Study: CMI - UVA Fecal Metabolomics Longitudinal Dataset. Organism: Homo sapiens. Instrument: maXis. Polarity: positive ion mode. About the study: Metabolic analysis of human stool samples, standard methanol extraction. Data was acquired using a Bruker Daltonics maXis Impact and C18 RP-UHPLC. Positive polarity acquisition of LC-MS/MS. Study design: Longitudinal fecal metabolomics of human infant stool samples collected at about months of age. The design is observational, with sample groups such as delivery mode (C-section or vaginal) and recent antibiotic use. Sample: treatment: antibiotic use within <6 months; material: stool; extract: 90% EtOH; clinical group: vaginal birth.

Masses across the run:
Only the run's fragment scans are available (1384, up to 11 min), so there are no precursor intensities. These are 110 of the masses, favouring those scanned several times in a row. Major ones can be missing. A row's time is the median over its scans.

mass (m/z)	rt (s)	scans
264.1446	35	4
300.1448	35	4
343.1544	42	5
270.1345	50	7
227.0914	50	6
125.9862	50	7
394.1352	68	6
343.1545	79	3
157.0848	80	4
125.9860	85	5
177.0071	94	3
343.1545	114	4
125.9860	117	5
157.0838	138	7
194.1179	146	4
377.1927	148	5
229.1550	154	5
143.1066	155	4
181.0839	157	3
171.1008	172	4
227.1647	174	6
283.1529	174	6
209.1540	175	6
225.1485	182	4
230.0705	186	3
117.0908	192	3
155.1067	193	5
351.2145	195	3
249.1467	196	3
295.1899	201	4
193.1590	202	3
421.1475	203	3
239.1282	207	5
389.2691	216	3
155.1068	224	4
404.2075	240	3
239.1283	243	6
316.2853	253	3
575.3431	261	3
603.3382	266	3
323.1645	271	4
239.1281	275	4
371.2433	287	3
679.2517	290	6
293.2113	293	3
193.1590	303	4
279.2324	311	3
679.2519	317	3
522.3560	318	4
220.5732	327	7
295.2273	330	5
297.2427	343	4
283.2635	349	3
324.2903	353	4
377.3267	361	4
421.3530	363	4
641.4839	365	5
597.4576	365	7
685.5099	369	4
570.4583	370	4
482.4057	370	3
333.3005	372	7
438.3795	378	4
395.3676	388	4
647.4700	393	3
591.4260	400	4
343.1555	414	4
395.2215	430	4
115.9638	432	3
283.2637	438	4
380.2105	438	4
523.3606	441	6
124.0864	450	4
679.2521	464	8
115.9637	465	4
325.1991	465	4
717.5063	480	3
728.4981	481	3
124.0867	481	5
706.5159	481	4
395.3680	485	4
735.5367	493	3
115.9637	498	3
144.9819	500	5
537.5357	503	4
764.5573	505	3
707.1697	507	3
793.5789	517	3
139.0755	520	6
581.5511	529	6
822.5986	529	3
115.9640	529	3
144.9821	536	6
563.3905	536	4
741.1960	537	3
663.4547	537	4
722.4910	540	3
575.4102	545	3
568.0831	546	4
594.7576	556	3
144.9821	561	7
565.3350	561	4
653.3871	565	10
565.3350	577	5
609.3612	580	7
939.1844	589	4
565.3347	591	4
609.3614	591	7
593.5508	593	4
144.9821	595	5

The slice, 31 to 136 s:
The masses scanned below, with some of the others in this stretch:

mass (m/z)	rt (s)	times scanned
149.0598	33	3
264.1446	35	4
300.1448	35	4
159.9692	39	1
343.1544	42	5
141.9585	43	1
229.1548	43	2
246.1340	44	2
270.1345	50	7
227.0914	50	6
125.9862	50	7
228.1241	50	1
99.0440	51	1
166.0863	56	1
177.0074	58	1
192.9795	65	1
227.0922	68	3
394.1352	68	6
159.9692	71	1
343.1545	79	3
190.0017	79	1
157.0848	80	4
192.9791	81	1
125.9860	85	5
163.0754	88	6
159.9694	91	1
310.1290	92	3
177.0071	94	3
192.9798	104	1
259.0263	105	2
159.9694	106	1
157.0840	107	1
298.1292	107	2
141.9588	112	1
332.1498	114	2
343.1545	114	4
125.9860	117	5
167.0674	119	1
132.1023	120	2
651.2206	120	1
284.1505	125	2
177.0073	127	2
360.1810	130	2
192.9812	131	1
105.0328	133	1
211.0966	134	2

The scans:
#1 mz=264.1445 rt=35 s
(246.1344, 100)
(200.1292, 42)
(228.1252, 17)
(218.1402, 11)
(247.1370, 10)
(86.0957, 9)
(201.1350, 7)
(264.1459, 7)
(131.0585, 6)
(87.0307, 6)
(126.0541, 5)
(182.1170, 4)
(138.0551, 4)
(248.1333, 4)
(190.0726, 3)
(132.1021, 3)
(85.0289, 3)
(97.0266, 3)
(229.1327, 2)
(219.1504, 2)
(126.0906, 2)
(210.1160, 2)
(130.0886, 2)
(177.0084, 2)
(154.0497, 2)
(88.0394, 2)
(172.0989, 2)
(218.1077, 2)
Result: Likely formula C11H21NO6 ([M+H]+, ion C11H22NO6+). Likely class: Carboxylic acids and derivatives.
Annotated peaks: 86.0957 C5H12N+; 126.0541 C6H8NO2+; 138.0551 C7H8NO2+; 182.1170 C10H16NO2+; 246.1344 C11H20NO5+; 264.1459 precursor
Ranked candidates for C11H21NO6 [M+H]+: CC(C)CC(NCC(=O)C(O)C(O)CO)C(=O)O (0.19); CC(C)CC(NCC1(O)OCC(O)C1O)C(=O)O (in silico) (0.11); CCC(C)C(NCC(=O)C(O)C(O)CO)C(=O)O (0.04); none of these (0.66)

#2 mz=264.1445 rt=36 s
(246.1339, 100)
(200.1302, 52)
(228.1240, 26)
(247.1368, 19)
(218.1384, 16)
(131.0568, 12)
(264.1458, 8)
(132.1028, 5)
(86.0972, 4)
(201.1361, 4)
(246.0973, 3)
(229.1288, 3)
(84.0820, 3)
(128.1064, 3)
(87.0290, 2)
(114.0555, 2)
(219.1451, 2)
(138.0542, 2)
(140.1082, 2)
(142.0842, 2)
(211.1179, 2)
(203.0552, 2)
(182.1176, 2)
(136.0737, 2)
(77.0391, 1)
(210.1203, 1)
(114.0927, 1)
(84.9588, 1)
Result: Likely formula C11H21NO6 ([M+H]+, ion C11H22NO6+). Likely class: Carboxylic acids and derivatives.
Annotated peaks: 86.0972 C5H12N+; 218.1384 C10H20NO4+; 228.1240 C11H18NO4+; 246.1339 C11H20NO5+; 264.1458 precursor
Ranked candidates for C11H21NO6 [M+H]+: CC(C)CC(NCC(=O)C(O)C(O)CO)C(=O)O (0.19); CC(C)CC(NCC1(O)OCC(O)C1O)C(=O)O (in silico) (0.11); CCC(C)C(NCC(=O)C(O)C(O)CO)C(=O)O (0.04); none of these (0.66)

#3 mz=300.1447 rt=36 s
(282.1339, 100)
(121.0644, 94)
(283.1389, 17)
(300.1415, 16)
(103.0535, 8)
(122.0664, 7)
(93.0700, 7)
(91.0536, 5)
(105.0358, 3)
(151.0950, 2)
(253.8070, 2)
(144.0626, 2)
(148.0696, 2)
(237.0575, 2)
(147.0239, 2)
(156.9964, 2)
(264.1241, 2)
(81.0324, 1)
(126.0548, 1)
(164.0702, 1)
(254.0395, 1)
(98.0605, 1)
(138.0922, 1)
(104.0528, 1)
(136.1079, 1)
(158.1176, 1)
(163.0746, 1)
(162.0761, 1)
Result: Likely formula C14H21NO6 ([M+H]+, ion C14H22NO6+).
Annotated peaks: 91.0536 C7H7+; 93.0700 C7H9+; 103.0535 C8H7+; 121.0644 C8H9O+; 282.1339 C14H20NO5+; 300.1415 precursor
Ranked candidates for C14H21NO6 [M+H]+: Oc1ccc(CCNCC2(O)OCC(O)C(O)C2O)cc1 (in silico) (0.06); OCC1OC(O)(CNCCc2ccc(O)cc2)C(O)C1O (in silico) (0.05); none of these (0.89)

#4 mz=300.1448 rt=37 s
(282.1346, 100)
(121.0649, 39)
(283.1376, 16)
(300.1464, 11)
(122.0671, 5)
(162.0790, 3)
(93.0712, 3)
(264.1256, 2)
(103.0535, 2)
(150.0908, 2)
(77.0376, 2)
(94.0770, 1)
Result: Likely formula C14H21NO6 ([M+H]+, ion C14H22NO6+).
Annotated peaks: 121.0649 C8H9O+; 282.1346 C14H20NO5+; 300.1464 precursor
Ranked candidates for C14H21NO6 [M+H]+: Oc1ccc(CCNCC2(O)OCC(O)C(O)C2O)cc1 (in silico) (0.06); OCC1OC(O)(CNCCc2ccc(O)cc2)C(O)C1O (in silico) (0.05); none of these (0.89)

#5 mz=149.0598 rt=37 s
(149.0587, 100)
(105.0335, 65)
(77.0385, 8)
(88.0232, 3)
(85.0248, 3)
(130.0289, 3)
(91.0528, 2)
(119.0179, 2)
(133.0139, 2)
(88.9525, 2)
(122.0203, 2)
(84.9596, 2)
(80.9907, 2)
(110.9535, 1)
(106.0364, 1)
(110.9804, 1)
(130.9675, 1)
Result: Likely formula C9H8O2 ([M+H]+, ion C9H9O2+).
Annotated peaks: 77.0385 C6H5+; 105.0335 C7H5O+; 149.0587 precursor
Ranked candidates for C9H8O2 [M+H]+: Cinnamic acid, O=C(O)C=Cc1ccccc1 (0.39); Vinyl benzoate, C=COC(=O)c1ccccc1 (0.07); none of these (0.54)

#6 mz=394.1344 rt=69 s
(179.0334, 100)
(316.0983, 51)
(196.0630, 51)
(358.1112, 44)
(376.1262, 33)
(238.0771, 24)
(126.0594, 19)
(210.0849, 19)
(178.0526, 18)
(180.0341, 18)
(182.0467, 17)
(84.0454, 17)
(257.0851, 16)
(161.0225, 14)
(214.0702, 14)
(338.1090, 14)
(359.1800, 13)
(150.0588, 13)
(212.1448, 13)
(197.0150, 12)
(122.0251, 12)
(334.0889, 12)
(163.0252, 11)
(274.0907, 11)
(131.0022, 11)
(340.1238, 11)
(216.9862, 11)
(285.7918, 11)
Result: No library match. Formula: undetermined. Losses from the precursor: 2 H2O to 358.1112, C6H12O6 to 214.0702.

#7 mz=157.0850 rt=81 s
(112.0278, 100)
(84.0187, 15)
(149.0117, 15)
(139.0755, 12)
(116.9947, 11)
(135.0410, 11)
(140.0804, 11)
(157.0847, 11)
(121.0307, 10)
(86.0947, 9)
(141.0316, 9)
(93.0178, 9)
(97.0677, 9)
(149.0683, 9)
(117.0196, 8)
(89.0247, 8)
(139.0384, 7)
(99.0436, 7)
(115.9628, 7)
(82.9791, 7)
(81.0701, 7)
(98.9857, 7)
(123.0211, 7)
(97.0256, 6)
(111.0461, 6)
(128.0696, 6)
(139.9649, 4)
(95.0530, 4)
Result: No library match. Formula: undetermined. Losses from the precursor: C2H7N to 112.0278. Small ions: 81.0701 C6H9+.

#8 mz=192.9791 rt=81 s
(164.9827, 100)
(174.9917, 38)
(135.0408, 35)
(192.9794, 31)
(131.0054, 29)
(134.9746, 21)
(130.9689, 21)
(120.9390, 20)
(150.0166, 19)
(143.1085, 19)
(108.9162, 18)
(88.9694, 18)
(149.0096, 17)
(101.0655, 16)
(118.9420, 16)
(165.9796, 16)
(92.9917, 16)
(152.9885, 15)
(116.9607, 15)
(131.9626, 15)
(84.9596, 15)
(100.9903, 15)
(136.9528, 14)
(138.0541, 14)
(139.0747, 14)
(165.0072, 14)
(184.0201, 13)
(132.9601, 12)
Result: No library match. Formula: undetermined. Losses from the precursor: CO to 164.9827.

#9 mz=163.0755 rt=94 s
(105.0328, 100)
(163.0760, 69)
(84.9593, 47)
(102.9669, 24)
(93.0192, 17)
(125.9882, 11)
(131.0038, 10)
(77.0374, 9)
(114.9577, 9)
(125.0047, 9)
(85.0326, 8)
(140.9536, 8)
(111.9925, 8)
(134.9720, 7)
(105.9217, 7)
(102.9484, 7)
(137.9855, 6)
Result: The ion is C10H11O2+.
Annotated peaks: 77.0374 C6H5+; 105.0328 C7H5O+; 163.0760 precursor
Ranked candidates for C10H12O3 [M+H-H2O]+: 2-hydroxypropyl benzoate, CC(O)COC(=O)c1ccccc1 (0.06); 3-hydroxypropyl benzoate, O=C(OCCCO)c1ccccc1 (0.04); none of these (0.90)

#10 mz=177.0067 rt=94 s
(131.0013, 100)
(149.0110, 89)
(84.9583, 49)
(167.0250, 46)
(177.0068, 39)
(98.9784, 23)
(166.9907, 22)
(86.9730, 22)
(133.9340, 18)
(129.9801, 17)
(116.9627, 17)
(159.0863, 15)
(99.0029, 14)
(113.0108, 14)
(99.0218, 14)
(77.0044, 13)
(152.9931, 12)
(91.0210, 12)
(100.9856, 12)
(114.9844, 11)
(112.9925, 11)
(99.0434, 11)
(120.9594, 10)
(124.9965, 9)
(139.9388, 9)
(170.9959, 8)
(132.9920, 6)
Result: Likely metal adduct ion. This scan alone may not settle the call.

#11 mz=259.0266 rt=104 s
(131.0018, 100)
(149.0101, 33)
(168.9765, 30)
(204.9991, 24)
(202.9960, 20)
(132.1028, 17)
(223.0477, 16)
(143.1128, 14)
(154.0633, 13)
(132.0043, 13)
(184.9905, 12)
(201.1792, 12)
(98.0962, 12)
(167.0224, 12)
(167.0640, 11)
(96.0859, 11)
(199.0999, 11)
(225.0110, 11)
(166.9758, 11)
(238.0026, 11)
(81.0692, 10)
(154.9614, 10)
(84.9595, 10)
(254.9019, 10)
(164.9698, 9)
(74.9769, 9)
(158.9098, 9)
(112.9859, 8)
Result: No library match. Formula: undetermined. Small ions: 81.0692 C6H9+.

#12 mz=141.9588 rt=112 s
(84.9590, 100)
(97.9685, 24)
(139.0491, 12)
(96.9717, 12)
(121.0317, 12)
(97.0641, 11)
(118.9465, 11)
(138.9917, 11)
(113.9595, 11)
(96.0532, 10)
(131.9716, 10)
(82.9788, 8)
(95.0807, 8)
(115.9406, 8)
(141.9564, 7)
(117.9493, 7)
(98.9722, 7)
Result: Ion formula probably C4NO3S+. This ion alone may not settle the call. Some main peaks are unassigned, so the spectrum may be mixed.

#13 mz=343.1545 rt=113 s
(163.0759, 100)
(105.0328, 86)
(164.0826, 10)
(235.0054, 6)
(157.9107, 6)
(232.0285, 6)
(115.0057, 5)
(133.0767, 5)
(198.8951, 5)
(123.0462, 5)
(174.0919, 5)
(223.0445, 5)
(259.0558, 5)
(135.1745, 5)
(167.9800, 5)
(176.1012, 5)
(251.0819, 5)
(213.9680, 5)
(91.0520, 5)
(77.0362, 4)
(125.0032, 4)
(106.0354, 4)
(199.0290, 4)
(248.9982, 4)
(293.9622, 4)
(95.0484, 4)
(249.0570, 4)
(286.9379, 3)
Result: Tentatively Di(propylene glycol) dibenzoate, CC(COCC(C)OC(=O)c1ccccc1)OC(=O)c1ccccc1 or a related isomer (C20H22O5, [M+H]+). This scan alone may not settle the call.
Annotated peaks: 105.0328 C7H5O+; 163.0759 C10H11O2+; 164.0826 C10H12O2+•
Ranked candidates for C20H22O5 [M+H]+: Di(propylene glycol) dibenzoate, CC(COCC(C)OC(=O)c1ccccc1)OC(=O)c1ccccc1 (0.39); 3-(2-benzoyloxypropoxy)propyl benzoate, CC(COCCCOC(=O)c1ccccc1)OC(=O)c1ccccc1 (0.12); 2-(2-benzoyloxypropoxy)propyl benzoate, CC(COC(=O)c1ccccc1)OCC(C)OC(=O)c1ccccc1 (0.06); none of these (0.43)

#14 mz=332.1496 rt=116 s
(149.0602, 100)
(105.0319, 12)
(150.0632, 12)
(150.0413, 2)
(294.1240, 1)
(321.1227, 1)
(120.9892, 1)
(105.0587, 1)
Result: [M+NH4]+ of C18H18O5: Diethylene glycol dibenzoate, O=C(OCCOCCOC(=O)c1ccccc1)c1ccccc1. Likely class: Benzene and substituted derivatives. This scan alone may not settle the call.
Annotated peaks: 149.0602 C9H9O2+ (piece *CCOC(=O)c1ccccc1)
Ranked candidates for C18H18O5 [M+NH4]+: Diethylene glycol dibenzoate, O=C(OCCOCCOC(=O)c1ccccc1)c1ccccc1 (0.91); none of these (0.09)

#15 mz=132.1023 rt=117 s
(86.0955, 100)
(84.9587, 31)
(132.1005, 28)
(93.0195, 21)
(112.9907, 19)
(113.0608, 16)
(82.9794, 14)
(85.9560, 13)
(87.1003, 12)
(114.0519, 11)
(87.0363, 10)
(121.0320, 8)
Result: The ion is C6H14NO2+. This scan alone may not settle the call.

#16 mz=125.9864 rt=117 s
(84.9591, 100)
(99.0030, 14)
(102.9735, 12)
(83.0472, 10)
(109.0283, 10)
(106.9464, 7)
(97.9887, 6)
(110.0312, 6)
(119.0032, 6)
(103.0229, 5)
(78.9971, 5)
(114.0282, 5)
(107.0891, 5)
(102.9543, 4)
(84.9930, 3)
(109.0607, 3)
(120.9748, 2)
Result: Likely inorganic or metal-containing ion. This scan alone may not settle the call.

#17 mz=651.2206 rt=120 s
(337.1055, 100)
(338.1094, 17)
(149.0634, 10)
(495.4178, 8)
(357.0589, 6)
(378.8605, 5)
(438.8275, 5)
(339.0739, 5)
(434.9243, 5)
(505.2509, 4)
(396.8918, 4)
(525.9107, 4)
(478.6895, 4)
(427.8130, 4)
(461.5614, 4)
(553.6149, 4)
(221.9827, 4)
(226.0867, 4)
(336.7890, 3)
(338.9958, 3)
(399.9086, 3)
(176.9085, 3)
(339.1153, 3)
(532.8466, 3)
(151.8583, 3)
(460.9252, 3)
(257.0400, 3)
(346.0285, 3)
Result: Ion formula probably C36H36NaO10+.

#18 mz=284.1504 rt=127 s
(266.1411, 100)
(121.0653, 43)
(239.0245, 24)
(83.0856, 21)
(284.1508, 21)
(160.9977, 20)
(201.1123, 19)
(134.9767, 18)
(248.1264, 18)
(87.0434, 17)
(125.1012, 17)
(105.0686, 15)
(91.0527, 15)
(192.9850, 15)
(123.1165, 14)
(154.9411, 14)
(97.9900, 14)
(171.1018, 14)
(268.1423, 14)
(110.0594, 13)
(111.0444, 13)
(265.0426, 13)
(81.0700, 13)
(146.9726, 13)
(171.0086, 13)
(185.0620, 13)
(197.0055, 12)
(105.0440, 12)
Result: Ion formula probably C14H22NO5+.

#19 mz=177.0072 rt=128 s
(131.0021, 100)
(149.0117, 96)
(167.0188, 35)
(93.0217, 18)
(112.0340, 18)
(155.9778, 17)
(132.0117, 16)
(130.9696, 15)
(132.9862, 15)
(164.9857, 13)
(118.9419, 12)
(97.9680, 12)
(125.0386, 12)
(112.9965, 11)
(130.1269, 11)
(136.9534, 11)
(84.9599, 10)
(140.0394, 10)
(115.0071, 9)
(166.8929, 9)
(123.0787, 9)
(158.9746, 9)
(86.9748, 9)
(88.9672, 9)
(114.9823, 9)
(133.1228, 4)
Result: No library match. Formula: undetermined. Losses from the precursor: CO to 149.0117, CH2O2 to 131.0021.

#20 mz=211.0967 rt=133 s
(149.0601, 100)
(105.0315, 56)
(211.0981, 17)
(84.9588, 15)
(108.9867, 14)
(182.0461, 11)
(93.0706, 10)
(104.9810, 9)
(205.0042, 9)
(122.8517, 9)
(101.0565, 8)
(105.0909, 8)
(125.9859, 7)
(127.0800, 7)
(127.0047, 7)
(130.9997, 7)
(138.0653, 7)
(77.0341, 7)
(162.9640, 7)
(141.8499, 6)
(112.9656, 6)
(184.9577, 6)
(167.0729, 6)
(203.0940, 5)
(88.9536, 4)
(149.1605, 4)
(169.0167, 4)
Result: Likely formula C11H14O4 ([M+H]+, ion C11H15O4+).
Annotated peaks: 93.0706 C7H9+; 149.0601 C9H9O2+; 211.0981 precursor
Ranked candidates for C11H14O4 [M+H]+: 2-(2-Hydroxyethoxy)ethyl benzoate, O=C(OCCOCCO)c1ccccc1 (0.38); none of these (0.62)

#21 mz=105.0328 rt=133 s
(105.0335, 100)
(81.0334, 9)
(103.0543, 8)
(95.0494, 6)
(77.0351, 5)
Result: Ion formula probably C7H5O+. This scan alone may not settle the call.

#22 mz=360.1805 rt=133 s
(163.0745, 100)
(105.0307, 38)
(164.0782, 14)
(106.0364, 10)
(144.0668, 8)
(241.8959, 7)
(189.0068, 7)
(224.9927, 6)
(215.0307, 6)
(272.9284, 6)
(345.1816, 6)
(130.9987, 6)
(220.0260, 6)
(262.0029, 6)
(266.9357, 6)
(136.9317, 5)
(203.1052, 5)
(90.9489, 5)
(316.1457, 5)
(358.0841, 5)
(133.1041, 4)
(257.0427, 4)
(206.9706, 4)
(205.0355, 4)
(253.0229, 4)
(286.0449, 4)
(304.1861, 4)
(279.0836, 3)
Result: The ion is C20H26NO5+. This scan alone may not settle the call.
Annotated peaks: 163.0745 C10H11O2+; 203.1052 C13H15O2+

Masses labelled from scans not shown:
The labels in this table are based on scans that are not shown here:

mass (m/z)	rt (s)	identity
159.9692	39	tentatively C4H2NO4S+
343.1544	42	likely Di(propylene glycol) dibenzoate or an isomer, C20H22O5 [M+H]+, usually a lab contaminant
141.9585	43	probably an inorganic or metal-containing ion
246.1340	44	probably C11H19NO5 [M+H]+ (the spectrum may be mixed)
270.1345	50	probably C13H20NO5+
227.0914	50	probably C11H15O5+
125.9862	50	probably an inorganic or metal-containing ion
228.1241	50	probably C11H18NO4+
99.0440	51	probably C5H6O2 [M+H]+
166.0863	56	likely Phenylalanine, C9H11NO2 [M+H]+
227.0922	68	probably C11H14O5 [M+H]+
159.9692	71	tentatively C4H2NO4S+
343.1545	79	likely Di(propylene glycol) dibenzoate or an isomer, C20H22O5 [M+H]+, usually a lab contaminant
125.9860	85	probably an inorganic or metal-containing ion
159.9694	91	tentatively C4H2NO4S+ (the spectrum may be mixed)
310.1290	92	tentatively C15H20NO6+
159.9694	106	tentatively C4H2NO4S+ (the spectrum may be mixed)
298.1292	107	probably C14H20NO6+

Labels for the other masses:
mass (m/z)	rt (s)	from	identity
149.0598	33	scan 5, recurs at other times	probably C9H8O2 [M+H]+ (perhaps background, or a peak's tail)
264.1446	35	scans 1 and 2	probably C11H21NO6 [M+H]+
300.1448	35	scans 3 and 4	probably C14H21NO6 [M+H]+
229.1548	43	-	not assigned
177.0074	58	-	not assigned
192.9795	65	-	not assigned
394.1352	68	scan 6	not assigned
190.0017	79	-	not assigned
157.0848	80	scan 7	not assigned
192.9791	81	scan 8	not assigned
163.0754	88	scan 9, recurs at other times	C10H11O2+ (perhaps background, or a peak's tail)
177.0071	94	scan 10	probably a metal adduct ion
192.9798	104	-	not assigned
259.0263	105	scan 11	not assigned
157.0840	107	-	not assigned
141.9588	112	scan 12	tentatively C4NO3S+ (the spectrum may be mixed)
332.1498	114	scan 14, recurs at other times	likely Diethylene glycol dibenzoate, C18H18O5 [M+NH4]+, usually a lab contaminant (perhaps background, or a peak's tail)
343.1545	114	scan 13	tentatively Di(propylene glycol) dibenzoate or an isomer, C20H22O5 [M+H]+, usually a lab contaminant
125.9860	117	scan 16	probably an inorganic or metal-containing ion
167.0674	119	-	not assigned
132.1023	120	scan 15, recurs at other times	probably C6H14NO2+ (perhaps background, or a peak's tail)
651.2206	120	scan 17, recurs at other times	tentatively C36H36NaO10+ (perhaps background, or a peak's tail)
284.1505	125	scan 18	tentatively C14H22NO5+
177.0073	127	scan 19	not assigned
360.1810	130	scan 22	probably C20H26NO5+
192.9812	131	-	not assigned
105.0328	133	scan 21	tentatively C7H5O+
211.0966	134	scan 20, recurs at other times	probably C11H14O4 [M+H]+ (perhaps background, or a peak's tail)